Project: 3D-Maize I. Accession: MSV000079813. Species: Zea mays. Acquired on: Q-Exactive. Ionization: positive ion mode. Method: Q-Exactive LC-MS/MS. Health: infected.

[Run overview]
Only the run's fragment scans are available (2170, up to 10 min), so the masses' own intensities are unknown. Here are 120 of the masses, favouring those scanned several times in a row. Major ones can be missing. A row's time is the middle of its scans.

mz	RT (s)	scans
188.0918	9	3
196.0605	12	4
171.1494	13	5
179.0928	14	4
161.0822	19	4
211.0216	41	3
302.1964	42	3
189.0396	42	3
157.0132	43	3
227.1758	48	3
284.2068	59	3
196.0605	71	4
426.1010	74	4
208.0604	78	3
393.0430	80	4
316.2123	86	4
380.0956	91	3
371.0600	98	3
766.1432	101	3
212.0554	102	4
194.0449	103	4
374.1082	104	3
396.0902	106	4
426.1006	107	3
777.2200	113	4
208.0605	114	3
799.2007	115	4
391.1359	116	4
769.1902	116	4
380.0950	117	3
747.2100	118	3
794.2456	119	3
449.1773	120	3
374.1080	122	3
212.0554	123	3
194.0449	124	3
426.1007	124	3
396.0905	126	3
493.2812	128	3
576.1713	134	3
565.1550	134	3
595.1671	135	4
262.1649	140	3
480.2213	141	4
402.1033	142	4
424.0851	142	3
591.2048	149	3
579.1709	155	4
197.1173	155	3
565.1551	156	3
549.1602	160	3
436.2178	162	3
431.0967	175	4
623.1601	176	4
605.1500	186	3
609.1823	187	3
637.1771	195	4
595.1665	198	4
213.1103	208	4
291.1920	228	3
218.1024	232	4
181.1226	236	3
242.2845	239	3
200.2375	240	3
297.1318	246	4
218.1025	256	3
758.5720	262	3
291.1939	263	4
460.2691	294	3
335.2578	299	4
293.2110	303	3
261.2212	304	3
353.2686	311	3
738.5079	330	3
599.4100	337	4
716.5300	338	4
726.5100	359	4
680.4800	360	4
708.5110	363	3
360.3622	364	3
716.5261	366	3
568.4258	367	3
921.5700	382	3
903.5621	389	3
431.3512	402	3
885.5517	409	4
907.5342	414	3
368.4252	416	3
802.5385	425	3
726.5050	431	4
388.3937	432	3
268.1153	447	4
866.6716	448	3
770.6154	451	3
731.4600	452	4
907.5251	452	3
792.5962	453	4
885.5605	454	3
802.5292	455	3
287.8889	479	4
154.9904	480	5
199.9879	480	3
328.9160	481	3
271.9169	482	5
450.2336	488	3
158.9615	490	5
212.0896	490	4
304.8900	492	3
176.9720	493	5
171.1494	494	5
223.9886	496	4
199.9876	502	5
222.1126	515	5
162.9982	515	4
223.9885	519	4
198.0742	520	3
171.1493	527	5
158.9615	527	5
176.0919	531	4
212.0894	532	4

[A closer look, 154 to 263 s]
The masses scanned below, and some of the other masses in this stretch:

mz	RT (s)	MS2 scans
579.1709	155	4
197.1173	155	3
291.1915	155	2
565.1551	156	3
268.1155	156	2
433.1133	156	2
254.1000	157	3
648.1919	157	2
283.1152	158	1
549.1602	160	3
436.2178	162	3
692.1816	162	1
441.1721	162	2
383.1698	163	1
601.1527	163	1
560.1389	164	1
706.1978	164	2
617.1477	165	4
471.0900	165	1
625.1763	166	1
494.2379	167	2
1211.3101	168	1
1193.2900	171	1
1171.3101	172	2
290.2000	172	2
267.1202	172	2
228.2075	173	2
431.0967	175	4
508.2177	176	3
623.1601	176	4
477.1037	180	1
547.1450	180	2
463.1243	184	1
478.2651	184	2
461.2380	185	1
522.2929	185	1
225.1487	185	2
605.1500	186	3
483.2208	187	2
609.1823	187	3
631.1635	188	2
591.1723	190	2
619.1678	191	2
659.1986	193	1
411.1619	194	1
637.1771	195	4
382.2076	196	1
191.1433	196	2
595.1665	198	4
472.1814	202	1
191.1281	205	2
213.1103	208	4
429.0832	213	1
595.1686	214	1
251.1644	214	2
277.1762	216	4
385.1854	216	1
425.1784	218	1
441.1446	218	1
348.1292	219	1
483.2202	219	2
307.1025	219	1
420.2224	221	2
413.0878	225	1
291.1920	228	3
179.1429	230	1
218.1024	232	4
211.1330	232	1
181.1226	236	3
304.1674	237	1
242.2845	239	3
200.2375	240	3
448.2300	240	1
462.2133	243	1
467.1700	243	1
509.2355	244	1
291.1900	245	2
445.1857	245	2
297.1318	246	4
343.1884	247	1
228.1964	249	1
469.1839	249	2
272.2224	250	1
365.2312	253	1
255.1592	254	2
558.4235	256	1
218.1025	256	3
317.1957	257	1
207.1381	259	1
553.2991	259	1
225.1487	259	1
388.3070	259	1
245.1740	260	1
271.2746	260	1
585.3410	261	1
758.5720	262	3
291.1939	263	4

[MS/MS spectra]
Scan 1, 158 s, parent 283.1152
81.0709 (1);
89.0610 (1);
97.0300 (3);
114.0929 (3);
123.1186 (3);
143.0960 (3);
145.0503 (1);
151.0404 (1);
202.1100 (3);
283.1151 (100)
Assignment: Best ion formula, uncertain: C12H20NaO6+. Another ion of the same compound would help confirm this.

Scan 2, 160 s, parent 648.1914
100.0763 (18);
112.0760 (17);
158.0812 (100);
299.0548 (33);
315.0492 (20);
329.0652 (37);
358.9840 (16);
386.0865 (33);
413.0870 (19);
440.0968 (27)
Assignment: Fragments with one fitting formula: 112.0760 C6H10NO+, 100.0763 C5H10NO+.

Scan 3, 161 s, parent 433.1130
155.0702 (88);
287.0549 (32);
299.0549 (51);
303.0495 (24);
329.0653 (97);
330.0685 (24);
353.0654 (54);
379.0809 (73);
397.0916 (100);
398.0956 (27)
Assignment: Assigned ions: 397.0916 C21H17O8+, 379.0809 C21H15O7+, 329.0653 C17H13O7+, 155.0702 C8H11O3+. Ion formula C21H21O10+; adduct and structure open. Likely class: Flavonoids.

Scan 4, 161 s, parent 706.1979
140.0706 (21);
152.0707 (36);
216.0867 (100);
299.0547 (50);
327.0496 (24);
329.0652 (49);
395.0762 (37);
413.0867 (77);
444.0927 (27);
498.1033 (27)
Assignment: Best ion formula, uncertain: C32H36NO17+.

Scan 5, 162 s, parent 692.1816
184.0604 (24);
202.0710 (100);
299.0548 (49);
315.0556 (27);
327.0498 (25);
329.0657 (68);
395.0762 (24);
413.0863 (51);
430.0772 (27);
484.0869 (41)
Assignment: Best ion formula, uncertain: C31H34NO17+.

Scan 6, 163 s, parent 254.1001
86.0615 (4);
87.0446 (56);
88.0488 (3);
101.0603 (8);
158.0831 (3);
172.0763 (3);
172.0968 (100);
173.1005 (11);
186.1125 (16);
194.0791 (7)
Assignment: Tentatively 2-[acetyl(2-acetyloxyethyl)amino]ethyl acetate, CC(=O)OCCN(CCOC(C)=O)C(C)=O (C10H17NO5, [M+Na]+). Likely class: Carboxylic acids and derivatives.
Possible structures for C10H17NO5 [M+Na]+ (probability): 2-[acetyl(2-acetyloxyethyl)amino]ethyl acetate, CC(=O)OCCN(CCOC(C)=O)C(C)=O (0.65); none of these (0.35)

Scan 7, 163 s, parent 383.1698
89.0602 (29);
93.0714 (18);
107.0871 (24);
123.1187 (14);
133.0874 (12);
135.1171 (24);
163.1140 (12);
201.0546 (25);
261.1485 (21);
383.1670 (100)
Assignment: Best ion formula, uncertain: C17H28NaO8+. A better scan would help confirm this.

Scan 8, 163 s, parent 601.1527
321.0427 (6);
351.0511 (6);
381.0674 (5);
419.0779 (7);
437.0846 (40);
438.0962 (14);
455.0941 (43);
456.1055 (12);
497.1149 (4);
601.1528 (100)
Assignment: Neutral losses: C6H10O4 to 455.0941. Likely formula C27H30O14 ([M+Na]+, ion C27H30NaO14+). Likely class: Flavonoids.
Possible structures for C27H30O14 [M+Na]+ (probability): CC1OC(OC2C(c3c(O)cc4oc(-c5ccc(O)c(O)c5)cc(=O)c4c3O)OC(C)C(O)C2O)C(O)C(O)C1O (0.16); none of these (0.84)

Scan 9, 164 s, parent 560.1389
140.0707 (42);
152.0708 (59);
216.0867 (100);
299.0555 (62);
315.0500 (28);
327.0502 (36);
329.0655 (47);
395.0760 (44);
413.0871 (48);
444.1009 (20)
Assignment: Peaks explained: 413.0871 C21H17O9+, 299.0555 C16H11O6+, 216.0867 C9H14NO5+, 152.0708 C8H10NO2+. Best ion formula, uncertain: C26H26NO13+.

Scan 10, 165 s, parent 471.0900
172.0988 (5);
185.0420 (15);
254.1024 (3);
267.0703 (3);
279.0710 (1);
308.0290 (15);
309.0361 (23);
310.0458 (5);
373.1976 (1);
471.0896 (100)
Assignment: Neutral losses: C6H10O5 to 309.0361. Ion formula C21H20NaO11+; adduct and structure open.

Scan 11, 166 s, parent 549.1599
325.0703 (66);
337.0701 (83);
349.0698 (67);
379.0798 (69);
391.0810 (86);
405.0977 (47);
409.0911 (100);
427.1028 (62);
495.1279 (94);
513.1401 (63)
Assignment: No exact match. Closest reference: Isoschaftoside, O=c1cc(-c2ccc(O)cc2)oc2c(C3OC(CO)C(O)C(O)C3O)c(O)c(C3OCC(O)C(O)C3O)c(O)c12 ([M+H]+ 565.1552), shifted by -15.9949 (-O). (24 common, 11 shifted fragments) Likely C26H28O13, observed as [M+H]+. Most simply one oxygen fewer (a deoxy form), position undetermined. Treat the relationship as a lead only.

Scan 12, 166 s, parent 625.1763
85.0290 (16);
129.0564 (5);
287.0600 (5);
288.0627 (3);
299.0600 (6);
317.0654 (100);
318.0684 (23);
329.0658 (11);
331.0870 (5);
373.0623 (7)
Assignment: Ion formula C28H33O16+; adduct and structure open. Likely class: Flavonoids.

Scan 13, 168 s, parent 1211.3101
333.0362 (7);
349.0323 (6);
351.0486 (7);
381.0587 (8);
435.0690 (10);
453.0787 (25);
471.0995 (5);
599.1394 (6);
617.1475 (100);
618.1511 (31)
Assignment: Ion formula C54H60NaO30+; adduct and structure open. Much of the strong signal is not assigned to this ion.

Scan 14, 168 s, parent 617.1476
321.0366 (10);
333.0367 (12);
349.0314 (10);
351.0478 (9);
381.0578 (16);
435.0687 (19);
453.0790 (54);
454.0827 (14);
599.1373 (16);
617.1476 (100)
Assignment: Neutral losses: H2O to 599.1373. Likely 2''-O-rhamnosylisoorietin, CC1OC(OC2C(c3c(O)cc4oc(-c5ccc(O)c(O)c5)cc(=O)c4c3O)OC(CO)C(O)C2O)C(O)C(O)C1O or a close isomer (C27H30O15, [M+Na]+).
Possible structures for C27H30O15 [M+Na]+ (probability): 2''-O-rhamnosylisoorietin, CC1OC(OC2C(c3c(O)cc4oc(-c5ccc(O)c(O)c5)cc(=O)c4c3O)OC(CO)C(O)C2O)C(O)C(O)C1O (0.33); Orientin 2''-O-rhamnoside, CC1OC(OC2C(c3c(O)cc(O)c4c(=O)cc(-c5ccc(O)c(O)c5)oc34)OC(CO)C(O)C2O)C(O)C(O)C1O (0.04); none of these (0.63)

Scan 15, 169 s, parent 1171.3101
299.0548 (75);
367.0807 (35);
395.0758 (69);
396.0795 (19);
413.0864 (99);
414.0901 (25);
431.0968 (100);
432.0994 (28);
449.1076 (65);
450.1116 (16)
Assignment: Best ion formula, uncertain: C54H59O29+. Another ion of the same compound would help confirm this.

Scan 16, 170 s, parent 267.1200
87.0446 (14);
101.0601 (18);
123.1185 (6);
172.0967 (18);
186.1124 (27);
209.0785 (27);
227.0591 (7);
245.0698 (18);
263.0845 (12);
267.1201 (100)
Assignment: Best ion formula, uncertain: C12H20NaO5+. A better scan would help confirm this.

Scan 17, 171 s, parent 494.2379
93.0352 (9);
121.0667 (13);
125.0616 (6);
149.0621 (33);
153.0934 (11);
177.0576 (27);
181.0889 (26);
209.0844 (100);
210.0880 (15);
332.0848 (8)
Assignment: [M+H]+ of C25H35NO9; a weak lead is COc1cc(C(NCCO)C(CO)Oc2c(OC)cc(C=CCO)cc2OC)cc(OC)c1OC or something close to it. Another ion of the same compound would help confirm this.

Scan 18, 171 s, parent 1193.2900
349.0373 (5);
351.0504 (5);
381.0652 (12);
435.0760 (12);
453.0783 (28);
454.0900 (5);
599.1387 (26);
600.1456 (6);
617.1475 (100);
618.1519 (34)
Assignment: Best ion formula, uncertain: C54H58NaO29+. Another ion of the same compound would help confirm this. Much of the strong signal is not assigned to this ion.

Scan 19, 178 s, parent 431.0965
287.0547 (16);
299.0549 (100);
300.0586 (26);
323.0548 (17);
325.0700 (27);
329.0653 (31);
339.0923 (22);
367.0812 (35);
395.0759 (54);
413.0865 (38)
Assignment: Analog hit: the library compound | O=C1c2c(O)cc(O)cc2OC(c2ccc(O)c(OC3OC(CO)C(O)C(O)C3O)c2)C1O | [M+H-H2O]+ | delta -18.0106 | -H2O. (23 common, 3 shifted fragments) Ion formula C21H19O10+. Treat the relationship as a lead only.

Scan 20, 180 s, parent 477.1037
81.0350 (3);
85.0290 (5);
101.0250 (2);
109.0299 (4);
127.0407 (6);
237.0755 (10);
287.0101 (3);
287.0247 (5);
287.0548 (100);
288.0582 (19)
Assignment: Assigned product ions: 287.0548 C15H11O6+, 287.0247 C7H11O12+, 237.0755 C12H13O5+, 85.0290 C4H5O2+. Likely formula C22H20O12 ([M+H]+, ion C22H21O12+). Likely class: Flavonoids.
Possible structures for C22H20O12 [M+H]+ (probability): O=C(O)CC1OC(Oc2c(-c3ccc(O)cc3)oc3cc(O)cc(O)c3c2=O)C(O)C(O)C1O (0.17); none of these (0.83)

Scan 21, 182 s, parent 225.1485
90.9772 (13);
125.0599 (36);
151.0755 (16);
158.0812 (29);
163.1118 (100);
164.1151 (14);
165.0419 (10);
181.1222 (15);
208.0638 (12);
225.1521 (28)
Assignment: Likely formula C13H20O3 ([M+H]+, ion C13H21O3+).

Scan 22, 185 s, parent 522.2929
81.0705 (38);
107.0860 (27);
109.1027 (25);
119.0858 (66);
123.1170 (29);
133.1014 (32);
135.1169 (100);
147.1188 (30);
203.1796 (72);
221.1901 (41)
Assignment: Fragments: 221.1901 C15H25O+, 203.1796 C15H23+, 135.1169 C10H15+, 133.1014 C10H13+, 119.0858 C9H11+, 81.0705 C6H9+. Likely formula C24H40O11 ([M+NH4]+, ion C24H44NO11+).

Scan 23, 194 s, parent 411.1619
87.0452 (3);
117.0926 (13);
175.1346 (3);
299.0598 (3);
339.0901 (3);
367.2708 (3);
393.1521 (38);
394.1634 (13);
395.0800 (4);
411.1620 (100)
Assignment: Likely formula C18H28O9 ([M+Na]+, ion C18H28NaO9+). Another ion of the same compound would help confirm this.

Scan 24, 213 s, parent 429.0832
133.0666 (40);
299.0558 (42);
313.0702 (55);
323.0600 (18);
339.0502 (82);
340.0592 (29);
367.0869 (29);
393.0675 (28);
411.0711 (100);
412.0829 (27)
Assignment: Best ion formula, uncertain: C21H17O10+.

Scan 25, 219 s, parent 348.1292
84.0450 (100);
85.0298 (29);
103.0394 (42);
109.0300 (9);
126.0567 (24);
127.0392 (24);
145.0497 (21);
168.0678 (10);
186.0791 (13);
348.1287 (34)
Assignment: Ion formula C14H22NO9+; adduct and structure open. Another ion of the same compound would help confirm this.

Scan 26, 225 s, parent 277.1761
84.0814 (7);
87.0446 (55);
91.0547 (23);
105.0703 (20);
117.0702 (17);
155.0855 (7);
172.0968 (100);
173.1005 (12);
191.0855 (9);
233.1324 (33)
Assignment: Peaks explained: 172.0968 C8H14NO3+, 105.0703 C8H9+, 91.0547 C7H7+, 87.0446 C4H7O2+. Ion formula C12H25N2O5+; adduct and structure open.

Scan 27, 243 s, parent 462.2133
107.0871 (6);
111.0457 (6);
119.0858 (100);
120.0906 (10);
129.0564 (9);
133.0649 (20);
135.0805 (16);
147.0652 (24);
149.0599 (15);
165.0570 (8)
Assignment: Fragments: 147.0652 C6H11O4+, 133.0649 C9H9O+, 119.0858 C9H11+. Likely formula C24H28O8 ([M+NH4]+, ion C24H32NO8+).

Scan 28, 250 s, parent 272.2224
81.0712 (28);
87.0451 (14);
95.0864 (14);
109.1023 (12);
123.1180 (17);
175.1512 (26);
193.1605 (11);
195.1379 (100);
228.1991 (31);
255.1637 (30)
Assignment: Ion formula C15H30NO3+; adduct and structure open.

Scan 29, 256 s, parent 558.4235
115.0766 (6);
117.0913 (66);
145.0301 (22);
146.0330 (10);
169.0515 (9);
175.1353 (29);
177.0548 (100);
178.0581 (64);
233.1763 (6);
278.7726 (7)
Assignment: Best ion formula, uncertain: C27H60NO10+.

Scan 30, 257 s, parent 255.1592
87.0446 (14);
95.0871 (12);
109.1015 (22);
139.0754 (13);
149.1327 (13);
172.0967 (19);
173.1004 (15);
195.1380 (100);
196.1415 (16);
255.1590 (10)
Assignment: Neutral losses: C2H4O2 to 195.1380, C6H10O4 to 109.1015. Best ion formula, uncertain: C14H23O4+. A better scan would help confirm this.

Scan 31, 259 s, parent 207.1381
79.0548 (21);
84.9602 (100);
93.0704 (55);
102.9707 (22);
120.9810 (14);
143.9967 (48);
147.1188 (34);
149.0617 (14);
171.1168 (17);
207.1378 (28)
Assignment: Neutral losses: 2 H2O to 171.1168. Ion formula C13H19O2+; adduct and structure open. A better scan would help confirm this. Much of the strong signal is not assigned to this ion.

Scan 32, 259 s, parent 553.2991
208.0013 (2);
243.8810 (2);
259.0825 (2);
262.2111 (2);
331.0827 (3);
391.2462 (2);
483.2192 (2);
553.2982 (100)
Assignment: Neutral losses: C6H10O5 to 391.2462. Fragment formulas: 483.2192 C22H36NaO10+, 391.2462 C21H36NaO5+, 259.0825 C11H15O7+. Best ion formula, uncertain: C27H46NaO10+.

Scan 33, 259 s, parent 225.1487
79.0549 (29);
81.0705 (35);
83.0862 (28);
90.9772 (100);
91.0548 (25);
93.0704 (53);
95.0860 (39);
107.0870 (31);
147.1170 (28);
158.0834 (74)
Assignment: Assigned product ions: 95.0860 C7H11+, 93.0704 C7H9+, 81.0705 C6H9+. Ion formula C13H21O3+; adduct and structure open.

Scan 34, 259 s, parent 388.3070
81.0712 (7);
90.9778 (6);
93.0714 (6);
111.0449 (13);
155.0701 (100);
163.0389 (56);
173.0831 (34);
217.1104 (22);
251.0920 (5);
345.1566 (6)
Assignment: Best ion formula, uncertain: C21H42NO5+. A better scan would help confirm this.

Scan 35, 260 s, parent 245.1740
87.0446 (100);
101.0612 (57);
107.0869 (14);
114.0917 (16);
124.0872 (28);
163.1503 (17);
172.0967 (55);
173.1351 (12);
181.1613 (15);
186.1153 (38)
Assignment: Fragments with one fitting formula: 124.0872 C6H10N3+, 87.0446 C4H7O2+.

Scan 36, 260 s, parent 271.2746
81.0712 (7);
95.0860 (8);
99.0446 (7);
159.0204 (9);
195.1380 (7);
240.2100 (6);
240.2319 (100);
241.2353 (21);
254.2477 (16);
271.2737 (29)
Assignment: Neutral losses: NH3 to 254.2477, CH5N to 240.2319. [M+H]+ of C16H34N2O; a weak lead is putrescine-C12:0, CCCCCCCCCCCC(=O)NCCCCN or something close to it. A better scan would help confirm this.

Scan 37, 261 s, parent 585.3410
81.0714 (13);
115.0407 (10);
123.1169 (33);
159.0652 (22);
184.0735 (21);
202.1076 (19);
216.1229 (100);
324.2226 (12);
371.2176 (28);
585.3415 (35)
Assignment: Assigned product ions: 371.2176 C18H31N2O6+, 216.1229 C10H18NO4+, 123.1169 C9H15+. Best ion formula, uncertain: C29H49N2O10+.

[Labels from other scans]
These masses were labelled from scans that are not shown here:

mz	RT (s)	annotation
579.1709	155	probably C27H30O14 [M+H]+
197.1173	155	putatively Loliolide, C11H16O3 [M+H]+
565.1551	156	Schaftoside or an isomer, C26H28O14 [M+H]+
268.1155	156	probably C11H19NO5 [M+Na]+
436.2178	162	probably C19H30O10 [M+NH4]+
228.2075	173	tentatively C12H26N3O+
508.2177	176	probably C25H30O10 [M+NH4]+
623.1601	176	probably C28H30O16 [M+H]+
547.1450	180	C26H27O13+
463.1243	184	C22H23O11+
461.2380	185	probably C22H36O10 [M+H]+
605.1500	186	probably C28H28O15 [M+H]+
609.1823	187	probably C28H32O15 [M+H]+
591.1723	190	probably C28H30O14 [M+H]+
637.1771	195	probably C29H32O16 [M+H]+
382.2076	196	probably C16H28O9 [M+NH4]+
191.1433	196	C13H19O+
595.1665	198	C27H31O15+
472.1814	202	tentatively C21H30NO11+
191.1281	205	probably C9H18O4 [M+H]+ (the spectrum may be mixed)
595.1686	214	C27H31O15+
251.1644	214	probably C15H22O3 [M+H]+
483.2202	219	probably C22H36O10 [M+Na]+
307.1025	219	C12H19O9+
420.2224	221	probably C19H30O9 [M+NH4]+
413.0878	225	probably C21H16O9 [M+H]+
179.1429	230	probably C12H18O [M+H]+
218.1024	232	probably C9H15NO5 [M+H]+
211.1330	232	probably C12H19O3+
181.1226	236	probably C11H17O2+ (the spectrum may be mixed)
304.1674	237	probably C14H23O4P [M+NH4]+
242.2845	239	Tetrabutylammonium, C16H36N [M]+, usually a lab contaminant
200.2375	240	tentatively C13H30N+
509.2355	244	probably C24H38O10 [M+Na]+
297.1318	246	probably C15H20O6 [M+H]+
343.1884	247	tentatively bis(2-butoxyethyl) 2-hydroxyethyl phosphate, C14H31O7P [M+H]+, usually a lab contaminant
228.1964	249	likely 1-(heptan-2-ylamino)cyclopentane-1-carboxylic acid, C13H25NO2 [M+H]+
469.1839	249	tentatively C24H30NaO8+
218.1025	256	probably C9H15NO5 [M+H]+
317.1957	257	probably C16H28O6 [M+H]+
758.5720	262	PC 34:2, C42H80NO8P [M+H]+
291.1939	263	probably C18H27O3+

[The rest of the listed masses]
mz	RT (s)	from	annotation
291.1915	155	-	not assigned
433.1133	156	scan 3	C21H21O10+
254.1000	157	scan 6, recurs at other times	tentatively 2-[acetyl(2-acetyloxyethyl)amino]ethyl acetate, C10H17NO5 [M+Na]+, usually a lab contaminant (perhaps background, or a peak's tail)
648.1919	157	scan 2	not assigned
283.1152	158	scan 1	tentatively C12H20NaO6+
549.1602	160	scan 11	probably C26H28O13 [M+H]+
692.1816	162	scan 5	tentatively C31H34NO17+
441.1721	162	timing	probably [M+Na]+ of the molecule that gives 436.2178 (C19H30O10)
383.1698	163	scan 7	tentatively C17H28NaO8+
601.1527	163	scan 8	probably C27H30O14 [M+Na]+
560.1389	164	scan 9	tentatively C26H26NO13+
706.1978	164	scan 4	tentatively C32H36NO17+
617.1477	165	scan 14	likely 2''-O-rhamnosylisoorietin or an isomer, C27H30O15 [M+Na]+
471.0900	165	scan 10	probably C21H20NaO11+
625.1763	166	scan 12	C28H33O16+
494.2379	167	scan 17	tentatively COc1cc(C(NCCO)C(CO)Oc2c(OC)cc(C=CCO)cc2OC)cc(OC)c1OC or an isomer, C25H35NO9 [M+H]+
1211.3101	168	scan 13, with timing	probably [2M+Na]+ of the molecule that gives 617.1477 (likely 2''-O-rhamnosylisoorietin or an isomer)
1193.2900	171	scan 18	tentatively C54H58NaO29+ (the spectrum may be mixed)
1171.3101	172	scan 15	tentatively C54H59O29+
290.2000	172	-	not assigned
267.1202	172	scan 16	tentatively C12H20NaO5+
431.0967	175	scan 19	C21H19O10+
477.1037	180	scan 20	probably C22H20O12 [M+H]+
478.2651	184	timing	probably [M+NH4]+ of the molecule that gives 461.2380 (C22H36O10)
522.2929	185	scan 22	probably C24H40O11 [M+NH4]+
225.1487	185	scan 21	probably C13H20O3 [M+H]+
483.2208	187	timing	probably [M+Na]+ of the molecule that gives 461.2380 (C22H36O10)
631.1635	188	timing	probably [M+Na]+ of the molecule that gives 609.1823 (C28H32O15)
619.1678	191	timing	probably [M+H-H2O]+ of the molecule that gives 637.1771 (C29H32O16)
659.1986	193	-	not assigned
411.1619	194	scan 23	probably C18H28O9 [M+Na]+
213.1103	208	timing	probably [M+Na]+ of the molecule that gives 191.1281 (C9H18O4)
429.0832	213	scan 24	tentatively C21H17O10+
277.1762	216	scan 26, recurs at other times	C12H25N2O5+ (perhaps background, or a peak's tail)
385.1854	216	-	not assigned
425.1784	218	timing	probably [M+Na]+ of the molecule that gives 420.2224 (C19H30O9)
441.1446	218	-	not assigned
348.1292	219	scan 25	probably C14H22NO9+
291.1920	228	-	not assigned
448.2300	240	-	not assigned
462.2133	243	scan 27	probably C24H28O8 [M+NH4]+
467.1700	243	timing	probably [M+Na]+ of the molecule that gives 462.2133 (C24H28O8)
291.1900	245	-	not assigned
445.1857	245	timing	probably [M+H]+ of the molecule that gives 462.2133 (C24H28O8)
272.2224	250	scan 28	C15H30NO3+
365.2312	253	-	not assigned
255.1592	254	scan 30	tentatively C14H23O4+
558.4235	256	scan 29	tentatively C27H60NO10+
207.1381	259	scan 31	probably C13H19O2+ (the spectrum may be mixed)
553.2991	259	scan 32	tentatively C27H46NaO10+
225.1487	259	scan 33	probably C13H21O3+
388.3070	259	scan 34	tentatively C21H42NO5+
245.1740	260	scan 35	not assigned
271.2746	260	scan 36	tentatively putrescine-C12:0 or an isomer, C16H34N2O [M+H]+
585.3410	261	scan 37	tentatively C29H49N2O10+

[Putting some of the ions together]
- At 162 s, 2 masses probably come from one molecule, C19H30O10: 436.2178 [M+NH4]+ and 441.1721 [M+Na]+.
- At 165 s, 2 masses probably come from one molecule, likely 2''-O-rhamnosylisoorietin or an isomer (C27H30O15): 617.1477 [M+Na]+ and 1211.3101 [2M+Na]+.
- At 185 s, 3 masses probably come from one molecule, C22H36O10: 461.2380 [M+H]+, 483.2208 [M+Na]+ and 478.2651 [M+NH4]+.
- At 187 s, 2 masses probably come from one molecule, C28H32O15: 609.1823 [M+H]+ and 631.1635 [M+Na]+.
- At 195 s, 2 masses probably come from one molecule, C29H32O16: 637.1771 [M+H]+ and 619.1678 [M+H-H2O]+.
- At 205 s, 2 masses probably come from one molecule, C9H18O4: 191.1281 [M+H]+ and 213.1103 [M+Na]+.
- At 221 s, 2 masses probably come from one molecule, C19H30O9: 420.2224 [M+NH4]+ and 425.1784 [M+Na]+.
- At 243 s, 3 masses probably come from one molecule, C24H28O8: 462.2133 [M+NH4]+, 445.1857 [M+H]+ and 467.1700 [M+Na]+.